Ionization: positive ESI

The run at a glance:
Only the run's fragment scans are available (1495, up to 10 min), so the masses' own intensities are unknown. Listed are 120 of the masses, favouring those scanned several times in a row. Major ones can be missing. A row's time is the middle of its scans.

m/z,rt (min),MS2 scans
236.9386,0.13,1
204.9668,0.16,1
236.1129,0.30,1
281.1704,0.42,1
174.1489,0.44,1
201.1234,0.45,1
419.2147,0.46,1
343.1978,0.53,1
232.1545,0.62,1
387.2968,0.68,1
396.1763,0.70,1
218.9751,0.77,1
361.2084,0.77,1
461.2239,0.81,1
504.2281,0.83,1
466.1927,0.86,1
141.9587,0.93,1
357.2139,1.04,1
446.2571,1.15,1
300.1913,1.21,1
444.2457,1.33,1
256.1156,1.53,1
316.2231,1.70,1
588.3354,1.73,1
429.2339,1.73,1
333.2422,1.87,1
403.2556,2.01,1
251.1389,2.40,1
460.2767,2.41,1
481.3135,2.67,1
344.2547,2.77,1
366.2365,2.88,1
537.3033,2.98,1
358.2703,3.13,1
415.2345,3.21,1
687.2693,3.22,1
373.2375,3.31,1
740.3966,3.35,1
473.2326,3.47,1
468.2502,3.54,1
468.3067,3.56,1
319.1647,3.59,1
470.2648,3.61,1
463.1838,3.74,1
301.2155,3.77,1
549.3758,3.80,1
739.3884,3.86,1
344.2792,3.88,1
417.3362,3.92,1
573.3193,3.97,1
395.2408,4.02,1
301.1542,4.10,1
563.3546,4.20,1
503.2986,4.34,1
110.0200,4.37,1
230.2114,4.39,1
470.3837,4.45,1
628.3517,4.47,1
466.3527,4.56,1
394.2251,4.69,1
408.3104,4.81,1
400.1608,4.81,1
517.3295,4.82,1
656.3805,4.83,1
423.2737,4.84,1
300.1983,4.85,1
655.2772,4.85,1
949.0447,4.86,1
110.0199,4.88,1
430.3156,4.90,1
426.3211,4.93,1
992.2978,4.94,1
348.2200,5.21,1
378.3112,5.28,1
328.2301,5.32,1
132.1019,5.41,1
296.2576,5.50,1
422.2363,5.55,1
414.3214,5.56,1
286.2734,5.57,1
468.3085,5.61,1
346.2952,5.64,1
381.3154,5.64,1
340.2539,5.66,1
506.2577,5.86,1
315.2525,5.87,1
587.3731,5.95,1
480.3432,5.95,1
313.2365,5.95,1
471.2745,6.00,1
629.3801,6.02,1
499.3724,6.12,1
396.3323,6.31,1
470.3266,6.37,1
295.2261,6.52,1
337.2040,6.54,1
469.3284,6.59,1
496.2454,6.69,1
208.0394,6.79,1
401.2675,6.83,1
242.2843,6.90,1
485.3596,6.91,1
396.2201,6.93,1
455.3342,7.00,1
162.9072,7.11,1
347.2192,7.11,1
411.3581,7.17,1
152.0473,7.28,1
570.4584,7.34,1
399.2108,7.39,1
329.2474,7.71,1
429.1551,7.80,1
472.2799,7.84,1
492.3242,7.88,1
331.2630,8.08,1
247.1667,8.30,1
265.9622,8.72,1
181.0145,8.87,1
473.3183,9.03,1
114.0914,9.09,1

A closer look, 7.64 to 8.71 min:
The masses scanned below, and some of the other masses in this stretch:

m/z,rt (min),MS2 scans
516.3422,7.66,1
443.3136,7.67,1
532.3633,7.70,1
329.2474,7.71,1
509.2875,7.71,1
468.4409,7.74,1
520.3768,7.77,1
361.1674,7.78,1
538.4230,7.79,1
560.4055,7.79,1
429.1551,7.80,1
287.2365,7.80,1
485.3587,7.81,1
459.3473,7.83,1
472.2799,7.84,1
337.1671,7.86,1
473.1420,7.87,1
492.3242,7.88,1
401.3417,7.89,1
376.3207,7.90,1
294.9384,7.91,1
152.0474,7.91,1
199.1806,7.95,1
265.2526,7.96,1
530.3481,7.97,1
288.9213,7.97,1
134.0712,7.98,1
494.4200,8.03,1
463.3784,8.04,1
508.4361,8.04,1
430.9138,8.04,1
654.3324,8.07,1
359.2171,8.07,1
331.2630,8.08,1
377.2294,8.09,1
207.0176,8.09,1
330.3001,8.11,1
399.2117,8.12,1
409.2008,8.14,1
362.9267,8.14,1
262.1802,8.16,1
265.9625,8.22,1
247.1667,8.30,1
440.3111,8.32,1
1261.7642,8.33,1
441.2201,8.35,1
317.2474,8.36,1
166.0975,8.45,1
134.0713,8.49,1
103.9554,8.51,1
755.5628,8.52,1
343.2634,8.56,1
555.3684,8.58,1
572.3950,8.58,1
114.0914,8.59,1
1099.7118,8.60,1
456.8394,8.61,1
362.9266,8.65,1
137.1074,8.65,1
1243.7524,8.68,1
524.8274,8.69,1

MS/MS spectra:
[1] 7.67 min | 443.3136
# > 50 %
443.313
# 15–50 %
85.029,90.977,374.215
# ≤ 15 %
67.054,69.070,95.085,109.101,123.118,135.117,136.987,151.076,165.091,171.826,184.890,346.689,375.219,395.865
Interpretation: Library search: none. No confident formula. Low-mass fragments fit 165.091 C10H13O2+, 135.117 C10H15+, 109.101 C8H13+, 95.085 C7H11+, 85.029 C4H5O2+, 69.070 C5H9+, 67.054 C5H7+.

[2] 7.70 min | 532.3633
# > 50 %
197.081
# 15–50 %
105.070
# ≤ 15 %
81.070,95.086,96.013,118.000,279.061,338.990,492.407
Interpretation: C31H50NO6+; most likely C31H46O6 as [M+NH4]+. No structure assigned. Class: Prenol lipids. This scan alone may not settle the call.
Peak formulas, by exact mass:
  197.081 = C10H13O4+
  105.070 = C8H9+
  95.086 = C7H11+
  81.070 = C6H9+

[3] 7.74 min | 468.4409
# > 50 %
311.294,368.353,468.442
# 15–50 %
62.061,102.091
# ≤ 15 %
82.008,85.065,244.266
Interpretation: [M+H]+ of C29H57NO3; probably CCCCCCCCCCCCCCCCCC(=O)OCCN1C(C)(C)CC(O)CC1(C)C or a near isomer. Class: Fatty Acyls.
Peak formulas, by exact mass:
  468.442 = precursor
  368.353 = C23H46NO2+
  311.294 = C20H39O2+
  102.091 = C5H12NO+
  85.065 = C5H9O+
  62.061 = C2H8NO+

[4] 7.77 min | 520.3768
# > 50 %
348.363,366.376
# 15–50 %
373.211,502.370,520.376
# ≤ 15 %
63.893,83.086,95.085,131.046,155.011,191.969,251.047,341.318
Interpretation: Ion formula C27H55NO6P+; adduct and structure open. This scan alone may not settle the call.

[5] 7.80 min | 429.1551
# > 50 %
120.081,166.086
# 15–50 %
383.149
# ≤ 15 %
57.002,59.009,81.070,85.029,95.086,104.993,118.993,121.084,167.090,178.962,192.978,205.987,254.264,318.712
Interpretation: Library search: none. No confident formula. Neutral losses: CH2O2 to 383.149. Low-mass fragments fit 120.081 C8H10N+, 95.086 C7H11+, 85.029 C4H5O2+, 81.070 C6H9+. Possible markers: 120.081 (phenylalanine immonium).

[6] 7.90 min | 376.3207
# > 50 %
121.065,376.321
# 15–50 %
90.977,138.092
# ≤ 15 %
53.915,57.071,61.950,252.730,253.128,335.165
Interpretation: [M+H]+ of C24H41NO2; probably N-[2-(4-hydroxyphenyl)ethyl]hexadecanamide, CCCCCCCCCCCCCCCC(=O)NCCc1ccc(O)cc1 or a near isomer. Class: Phenols.
Peak formulas, by exact mass:
  376.321 = precursor
  138.092 = C8H12NO+
  121.065 = C8H9O+
  57.071 = C4H9+
Ranked candidates for C24H41NO2 [M+H]+:
  N-[2-(4-hydroxyphenyl)ethyl]hexadecanamide, CCCCCCCCCCCCCCCC(=O)NCCc1ccc(O)cc1: 0.46
  not listed: 0.54

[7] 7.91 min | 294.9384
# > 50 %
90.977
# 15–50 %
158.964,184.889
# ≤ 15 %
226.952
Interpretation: Likely salt cluster ion.

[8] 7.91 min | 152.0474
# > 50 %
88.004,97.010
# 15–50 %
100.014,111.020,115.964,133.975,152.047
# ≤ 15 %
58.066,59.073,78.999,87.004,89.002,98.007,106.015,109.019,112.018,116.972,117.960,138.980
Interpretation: Ion formula probably C6H11KNO+. This ion alone may not settle the call. Some main peaks are unassigned, so the spectrum may be mixed.

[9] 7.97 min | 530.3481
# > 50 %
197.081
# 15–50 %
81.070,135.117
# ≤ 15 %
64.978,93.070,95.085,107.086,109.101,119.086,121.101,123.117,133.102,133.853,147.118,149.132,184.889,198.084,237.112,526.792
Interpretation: Ion formula probably C31H48NO6+.
Peak formulas, by exact mass:
  237.112 = C13H17O4+
  197.081 = C10H13O4+
  149.132 = C11H17+
  147.118 = C11H15+
  135.117 = C10H15+
  123.117 = C9H15+
  121.101 = C9H13+
  119.086 = C9H11+
  109.101 = C8H13+
  107.086 = C8H11+
  95.085 = C7H11+
  93.070 = C7H9+
  81.070 = C6H9+

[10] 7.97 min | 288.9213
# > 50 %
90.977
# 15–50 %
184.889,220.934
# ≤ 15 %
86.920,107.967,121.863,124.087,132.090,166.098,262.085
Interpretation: Likely inorganic or metal-containing ion.

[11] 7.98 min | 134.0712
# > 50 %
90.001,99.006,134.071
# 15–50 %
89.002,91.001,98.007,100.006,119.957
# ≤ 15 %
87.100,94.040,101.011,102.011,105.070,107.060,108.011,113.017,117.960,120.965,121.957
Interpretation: Ion formula probably C7H8N3+. The call may need more than this one scan. Some main peaks are unassigned, so the spectrum may be mixed.

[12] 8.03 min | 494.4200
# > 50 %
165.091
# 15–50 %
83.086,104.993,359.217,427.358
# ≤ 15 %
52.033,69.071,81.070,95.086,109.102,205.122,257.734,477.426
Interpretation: Ion formula probably C30H56NO4+. This scan alone may not settle the call.
Peak formulas, by exact mass:
  427.358 = C29H47O2+
  205.122 = C13H17O2+
  165.091 = C10H13O2+
  109.102 = C8H13+
  95.086 = C7H11+
  83.086 = C6H11+
  81.070 = C6H9+
  69.071 = C5H9+

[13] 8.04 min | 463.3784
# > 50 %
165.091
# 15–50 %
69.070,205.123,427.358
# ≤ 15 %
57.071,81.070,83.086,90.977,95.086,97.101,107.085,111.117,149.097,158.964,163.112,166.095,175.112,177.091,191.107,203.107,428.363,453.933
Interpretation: [M+H]+ of C29H50O4; a weak lead is Cc1c(C)c2c(c(C)c1O)CCC(C)(CCCC(C)CCCC(C)(O)CCCC(C)(C)O)O2 or something close to it.
Peak formulas, by exact mass:
  427.358 = C29H47O2+ (loss of 2 H2O)
  205.123 = C13H17O2+
  203.107 = C13H15O2+
  191.107 = C12H15O2+
  177.091 = C11H13O2+
  165.091 = C10H13O2+
  163.112 = C11H15O+
  149.097 = C10H13O+
  97.101 = C7H13+
  95.086 = C7H11+
  83.086 = C6H11+
  81.070 = C6H9+
  69.070 = C5H9+
  57.071 = C4H9+
Ranked candidates for C29H50O4 [M+H]+:
  Cc1c(C)c2c(c(C)c1O)CCC(C)(CCCC(C)CCCC(C)(O)CCCC(C)(C)O)O2: 0.39
  Cc1c(C)c2c(c(C)c1O)CCC(C)(CCCC(C)CC(O)CC(C)CCCC(C)(C)O)O2: 0.06
  not listed: 0.55

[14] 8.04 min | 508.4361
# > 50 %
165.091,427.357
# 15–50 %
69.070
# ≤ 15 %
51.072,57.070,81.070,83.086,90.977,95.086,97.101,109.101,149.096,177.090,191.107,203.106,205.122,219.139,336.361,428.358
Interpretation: C31H58NO4+; most likely C31H54O4 as [M+NH4]+. No structure assigned. Class: Prenol lipids.
Peak formulas, by exact mass:
  427.357 = C29H47O2+
  205.122 = C13H17O2+
  191.107 = C12H15O2+
  165.091 = C10H13O2+
  149.096 = C10H13O+
  109.101 = C8H13+
  97.101 = C7H13+
  83.086 = C6H11+
  81.070 = C6H9+
  69.070 = C5H9+

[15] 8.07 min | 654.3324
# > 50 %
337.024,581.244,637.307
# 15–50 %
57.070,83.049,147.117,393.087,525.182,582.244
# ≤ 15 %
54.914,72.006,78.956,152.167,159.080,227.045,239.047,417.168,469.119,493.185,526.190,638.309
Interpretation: Tentatively CC(C)(C)c1ccc(OP2(=O)OCC3(CO2)COP(=O)(Oc2ccc(C(C)(C)C)cc2C(C)(C)C)OC3)c(C(C)(C)C)c1 (C33H50O8P2, [M+NH4]+).
Peak formulas, by exact mass:
  637.307 = C33H51O8P2+ (loss of NH3)
  581.244 = C29H43O8P2+ (loss of C4H11N)
  525.182 = C25H35O8P2+
  469.119 = C21H27O8P2+
  393.087 = C15H23O8P2+
  337.024 = C11H15O8P2+
  239.047 = C11H12O4P+
  147.117 = C11H15+
  83.049 = C5H7O+
  57.070 = C4H9+
Ranked candidates for C33H50O8P2 [M+NH4]+:
  CC(C)(C)c1ccc(OP2(=O)OCC3(CO2)COP(=O)(Oc2ccc(C(C)(C)C)cc2C(C)(C)C)OC3)c(C(C)(C)C)c1: 0.64
  not listed: 0.36

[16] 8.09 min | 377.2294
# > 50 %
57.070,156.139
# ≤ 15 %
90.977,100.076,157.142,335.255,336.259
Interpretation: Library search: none. No confident formula. Low-mass fragments fit 156.139 C9H18NO+, 100.076 C5H10NO+, 57.070 C4H9+.

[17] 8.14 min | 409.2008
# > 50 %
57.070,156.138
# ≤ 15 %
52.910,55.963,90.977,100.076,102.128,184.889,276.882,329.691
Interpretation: Tentatively S-(dibutylcarbamoyldisulfanyl) N,N-dibutylcarbamothioate, CCCCN(CCCC)C(=O)SSSC(=O)N(CCCC)CCCC (C18H36N2O2S3, [M+H]+).
Peak formulas, by exact mass:
  156.138 = C9H18NO+
  102.128 = C6H16N+
  100.076 = C5H10NO+
  57.070 = C4H9+
Ranked candidates for C18H36N2O2S3 [M+H]+:
  S-(dibutylcarbamoyldisulfanyl) N,N-dibutylcarbamothioate, CCCCN(CCCC)C(=O)SSSC(=O)N(CCCC)CCCC: 0.64
  not listed: 0.36

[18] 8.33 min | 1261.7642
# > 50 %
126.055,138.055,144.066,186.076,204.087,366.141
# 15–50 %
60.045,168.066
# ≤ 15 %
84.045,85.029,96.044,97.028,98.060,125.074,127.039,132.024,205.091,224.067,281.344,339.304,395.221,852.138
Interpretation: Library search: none. No confident formula. Low-mass fragments fit 168.066 C8H10NO3+, 144.066 C6H10NO3+, 138.055 C7H8NO2+, 126.055 C6H8NO2+, 60.045 C2H6NO+.

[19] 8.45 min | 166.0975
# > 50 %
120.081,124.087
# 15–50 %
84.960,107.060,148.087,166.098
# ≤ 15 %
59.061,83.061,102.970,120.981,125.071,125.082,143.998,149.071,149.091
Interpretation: C8H12N3O+; most likely C8H11N3O as [M+H]+. No structure assigned.
Peak formulas, by exact mass:
  166.098 = precursor
  148.087 = C8H10N3+ (loss of H2O)
  125.071 = C6H9N2O+ (loss of C2H3N)
  124.087 = C6H10N3+ (loss of C2H2O)
  107.060 = C6H7N2+ (loss of C2H5NO)
  83.061 = C4H7N2+ (loss of C4H5NO)

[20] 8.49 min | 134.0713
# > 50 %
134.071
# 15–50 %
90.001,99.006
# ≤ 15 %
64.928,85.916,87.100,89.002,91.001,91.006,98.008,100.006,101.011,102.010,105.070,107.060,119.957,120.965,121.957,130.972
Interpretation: Ion formula probably C7H8N3+. The call may need more than this one scan.

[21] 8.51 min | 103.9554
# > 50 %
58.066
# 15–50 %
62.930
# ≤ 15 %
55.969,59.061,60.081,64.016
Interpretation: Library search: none. No confident formula.

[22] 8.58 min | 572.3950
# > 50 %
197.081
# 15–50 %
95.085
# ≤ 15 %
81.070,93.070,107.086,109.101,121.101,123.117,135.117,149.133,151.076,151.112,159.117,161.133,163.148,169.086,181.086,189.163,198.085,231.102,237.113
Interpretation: C34H54NO6+; most likely C34H50O6 as [M+NH4]+. No structure assigned.
Peak formulas, by exact mass:
  237.113 = C13H17O4+
  197.081 = C10H13O4+
  169.086 = C9H13O3+
  135.117 = C10H15+
  121.101 = C9H13+
  109.101 = C8H13+
  107.086 = C8H11+
  95.085 = C7H11+
  93.070 = C7H9+
  81.070 = C6H9+

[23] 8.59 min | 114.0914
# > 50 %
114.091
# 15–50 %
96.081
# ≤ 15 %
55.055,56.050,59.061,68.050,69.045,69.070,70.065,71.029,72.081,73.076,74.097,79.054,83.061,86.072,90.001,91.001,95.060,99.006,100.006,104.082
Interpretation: C6H12NO+; most likely C6H11NO as [M+H]+. No structure assigned.
Peak formulas, by exact mass:
  114.091 = precursor
  96.081 = C6H10N+ (loss of H2O)
  79.054 = C6H7+ (loss of H2O + NH3)
  72.081 = C4H10N+ (loss of C2H2O)
  70.065 = C4H8N+ (loss of C2H4O)
  69.070 = C5H9+ (loss of CH3NO)
  68.050 = C4H6N+ (loss of C2H6O)
  56.050 = C3H6N+ (loss of C3H6O)
  55.055 = C4H7+ (loss of C2H5NO)

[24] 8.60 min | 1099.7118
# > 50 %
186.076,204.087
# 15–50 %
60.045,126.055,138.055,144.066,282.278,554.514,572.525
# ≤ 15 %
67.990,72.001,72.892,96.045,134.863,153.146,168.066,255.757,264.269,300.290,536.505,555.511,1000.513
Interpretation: C54H103N2O20+; most likely C54H102N2O20 as [M+H]+. No structure assigned.
Peak formulas, by exact mass:
  300.290 = C18H38NO2+
  264.269 = C18H34N+
  204.087 = C8H14NO5+
  186.076 = C8H12NO4+
  168.066 = C8H10NO3+
  144.066 = C6H10NO3+
  138.055 = C7H8NO2+
  126.055 = C6H8NO2+
  96.045 = C5H6NO+
  60.045 = C2H6NO+

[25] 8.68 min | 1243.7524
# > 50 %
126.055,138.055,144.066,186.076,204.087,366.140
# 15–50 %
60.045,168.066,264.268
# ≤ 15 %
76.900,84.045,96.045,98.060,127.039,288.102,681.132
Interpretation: [M+H]+ of C60H110N2O24; a weak lead is iGb4Cer t18:0/16:1, CCCCCCC=CCCCCCCCC(=O)NC(COC1OC(CO)C(OC2OC(CO)C(O)C(OC3OC(CO)C(O)C(OC4OC(CO)C(O)C(O)C4NC(C)=O)C3O)C2O)C(O)C1O)C(O)C(O)CCCCCCCCCCCCCC or something close to it.
Peak formulas, by exact mass:
  366.140 = C14H24NO10+
  264.268 = C18H34N+
  204.087 = C8H14NO5+
  186.076 = C8H12NO4+
  168.066 = C8H10NO3+
  144.066 = C6H10NO3+
  138.055 = C7H8NO2+
  126.055 = C6H8NO2+
  98.060 = C5H8NO+
  84.045 = C4H6NO+
  60.045 = C2H6NO+

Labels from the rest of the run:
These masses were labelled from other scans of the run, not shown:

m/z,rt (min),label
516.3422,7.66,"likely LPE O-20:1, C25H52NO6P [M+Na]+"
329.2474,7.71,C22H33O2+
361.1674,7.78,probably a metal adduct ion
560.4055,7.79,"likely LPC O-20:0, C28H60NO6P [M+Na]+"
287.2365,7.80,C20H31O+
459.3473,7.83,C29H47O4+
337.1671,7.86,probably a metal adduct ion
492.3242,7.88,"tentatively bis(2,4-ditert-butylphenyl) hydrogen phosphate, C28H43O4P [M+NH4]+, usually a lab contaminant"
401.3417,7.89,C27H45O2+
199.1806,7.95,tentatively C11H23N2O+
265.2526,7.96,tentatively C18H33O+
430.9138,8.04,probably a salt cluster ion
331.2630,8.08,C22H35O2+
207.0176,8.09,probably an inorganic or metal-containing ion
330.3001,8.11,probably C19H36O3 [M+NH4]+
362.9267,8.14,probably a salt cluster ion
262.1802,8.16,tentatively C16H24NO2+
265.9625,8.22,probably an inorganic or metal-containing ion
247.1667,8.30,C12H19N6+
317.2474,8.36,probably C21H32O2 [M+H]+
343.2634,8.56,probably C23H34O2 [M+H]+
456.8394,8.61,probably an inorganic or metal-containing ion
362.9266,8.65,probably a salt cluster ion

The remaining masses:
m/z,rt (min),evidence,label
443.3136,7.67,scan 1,unknown
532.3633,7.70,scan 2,probably C31H46O6 [M+NH4]+
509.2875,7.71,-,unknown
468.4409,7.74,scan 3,"likely CCCCCCCCCCCCCCCCCC(=O)OCCN1C(C)(C)CC(O)CC1(C)C or an isomer, C29H57NO3 [M+H]+, usually a lab contaminant"
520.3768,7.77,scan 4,probably C27H55NO6P+
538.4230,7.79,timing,probably [M+H]+ of the molecule that gives 560.4055 (likely LPC O-20:0)
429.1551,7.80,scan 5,unknown
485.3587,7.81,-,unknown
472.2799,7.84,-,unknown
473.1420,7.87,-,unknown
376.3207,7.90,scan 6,"likely N-[2-(4-hydroxyphenyl)ethyl]hexadecanamide or an isomer, C24H41NO2 [M+H]+"
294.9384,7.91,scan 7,probably a salt cluster ion
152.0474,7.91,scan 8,tentatively C6H11KNO+ (the spectrum may be mixed)
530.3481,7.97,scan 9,tentatively C31H48NO6+
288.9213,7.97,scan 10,probably an inorganic or metal-containing ion
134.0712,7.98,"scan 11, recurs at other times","tentatively C7H8N3+ (the spectrum may be mixed) (perhaps background, or a peak's tail)"
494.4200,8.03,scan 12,tentatively C30H56NO4+
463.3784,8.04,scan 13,"tentatively Cc1c(C)c2c(c(C)c1O)CCC(C)(CCCC(C)CCCC(C)(O)CCCC(C)(C)O)O2 or an isomer, C29H50O4 [M+H]+"
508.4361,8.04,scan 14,probably C31H54O4 [M+NH4]+
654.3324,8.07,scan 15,"tentatively CC(C)(C)c1ccc(OP2(=O)OCC3(CO2)COP(=O)(Oc2ccc(C(C)(C)C)cc2C(C)(C)C)OC3)c(C(C)(C)C)c1, C33H50O8P2 [M+NH4]+, usually a lab contaminant"
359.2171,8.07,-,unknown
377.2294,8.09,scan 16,unknown
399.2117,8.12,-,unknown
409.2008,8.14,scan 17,"tentatively S-(dibutylcarbamoyldisulfanyl) N,N-dibutylcarbamothioate, C18H36N2O2S3 [M+H]+, usually a lab contaminant"
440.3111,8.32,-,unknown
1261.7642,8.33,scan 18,unknown
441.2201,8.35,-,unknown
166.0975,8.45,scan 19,probably C8H11N3O [M+H]+
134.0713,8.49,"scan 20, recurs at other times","tentatively C7H8N3+ (perhaps background, or a peak's tail)"
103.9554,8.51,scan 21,unknown
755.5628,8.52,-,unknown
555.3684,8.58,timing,probably [M+H]+ of the molecule that gives 572.3950 (C34H50O6)
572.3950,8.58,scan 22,probably C34H50O6 [M+NH4]+
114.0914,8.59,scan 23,probably C6H11NO [M+H]+
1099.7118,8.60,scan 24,probably C54H102N2O20 [M+H]+
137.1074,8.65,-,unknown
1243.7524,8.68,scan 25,"tentatively iGb4Cer t18:0/16:1 or an isomer, C60H110N2O24 [M+H]+"
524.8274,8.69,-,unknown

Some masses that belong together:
- At 7.79 min, 2 masses probably come from one molecule, likely LPC O-20:0 (C28H60NO6P): 560.4055 [M+Na]+ and 538.4230 [M+H]+.
- At 8.58 min, 2 masses probably come from one molecule, C34H50O6: 572.3950 [M+NH4]+ and 555.3684 [M+H]+.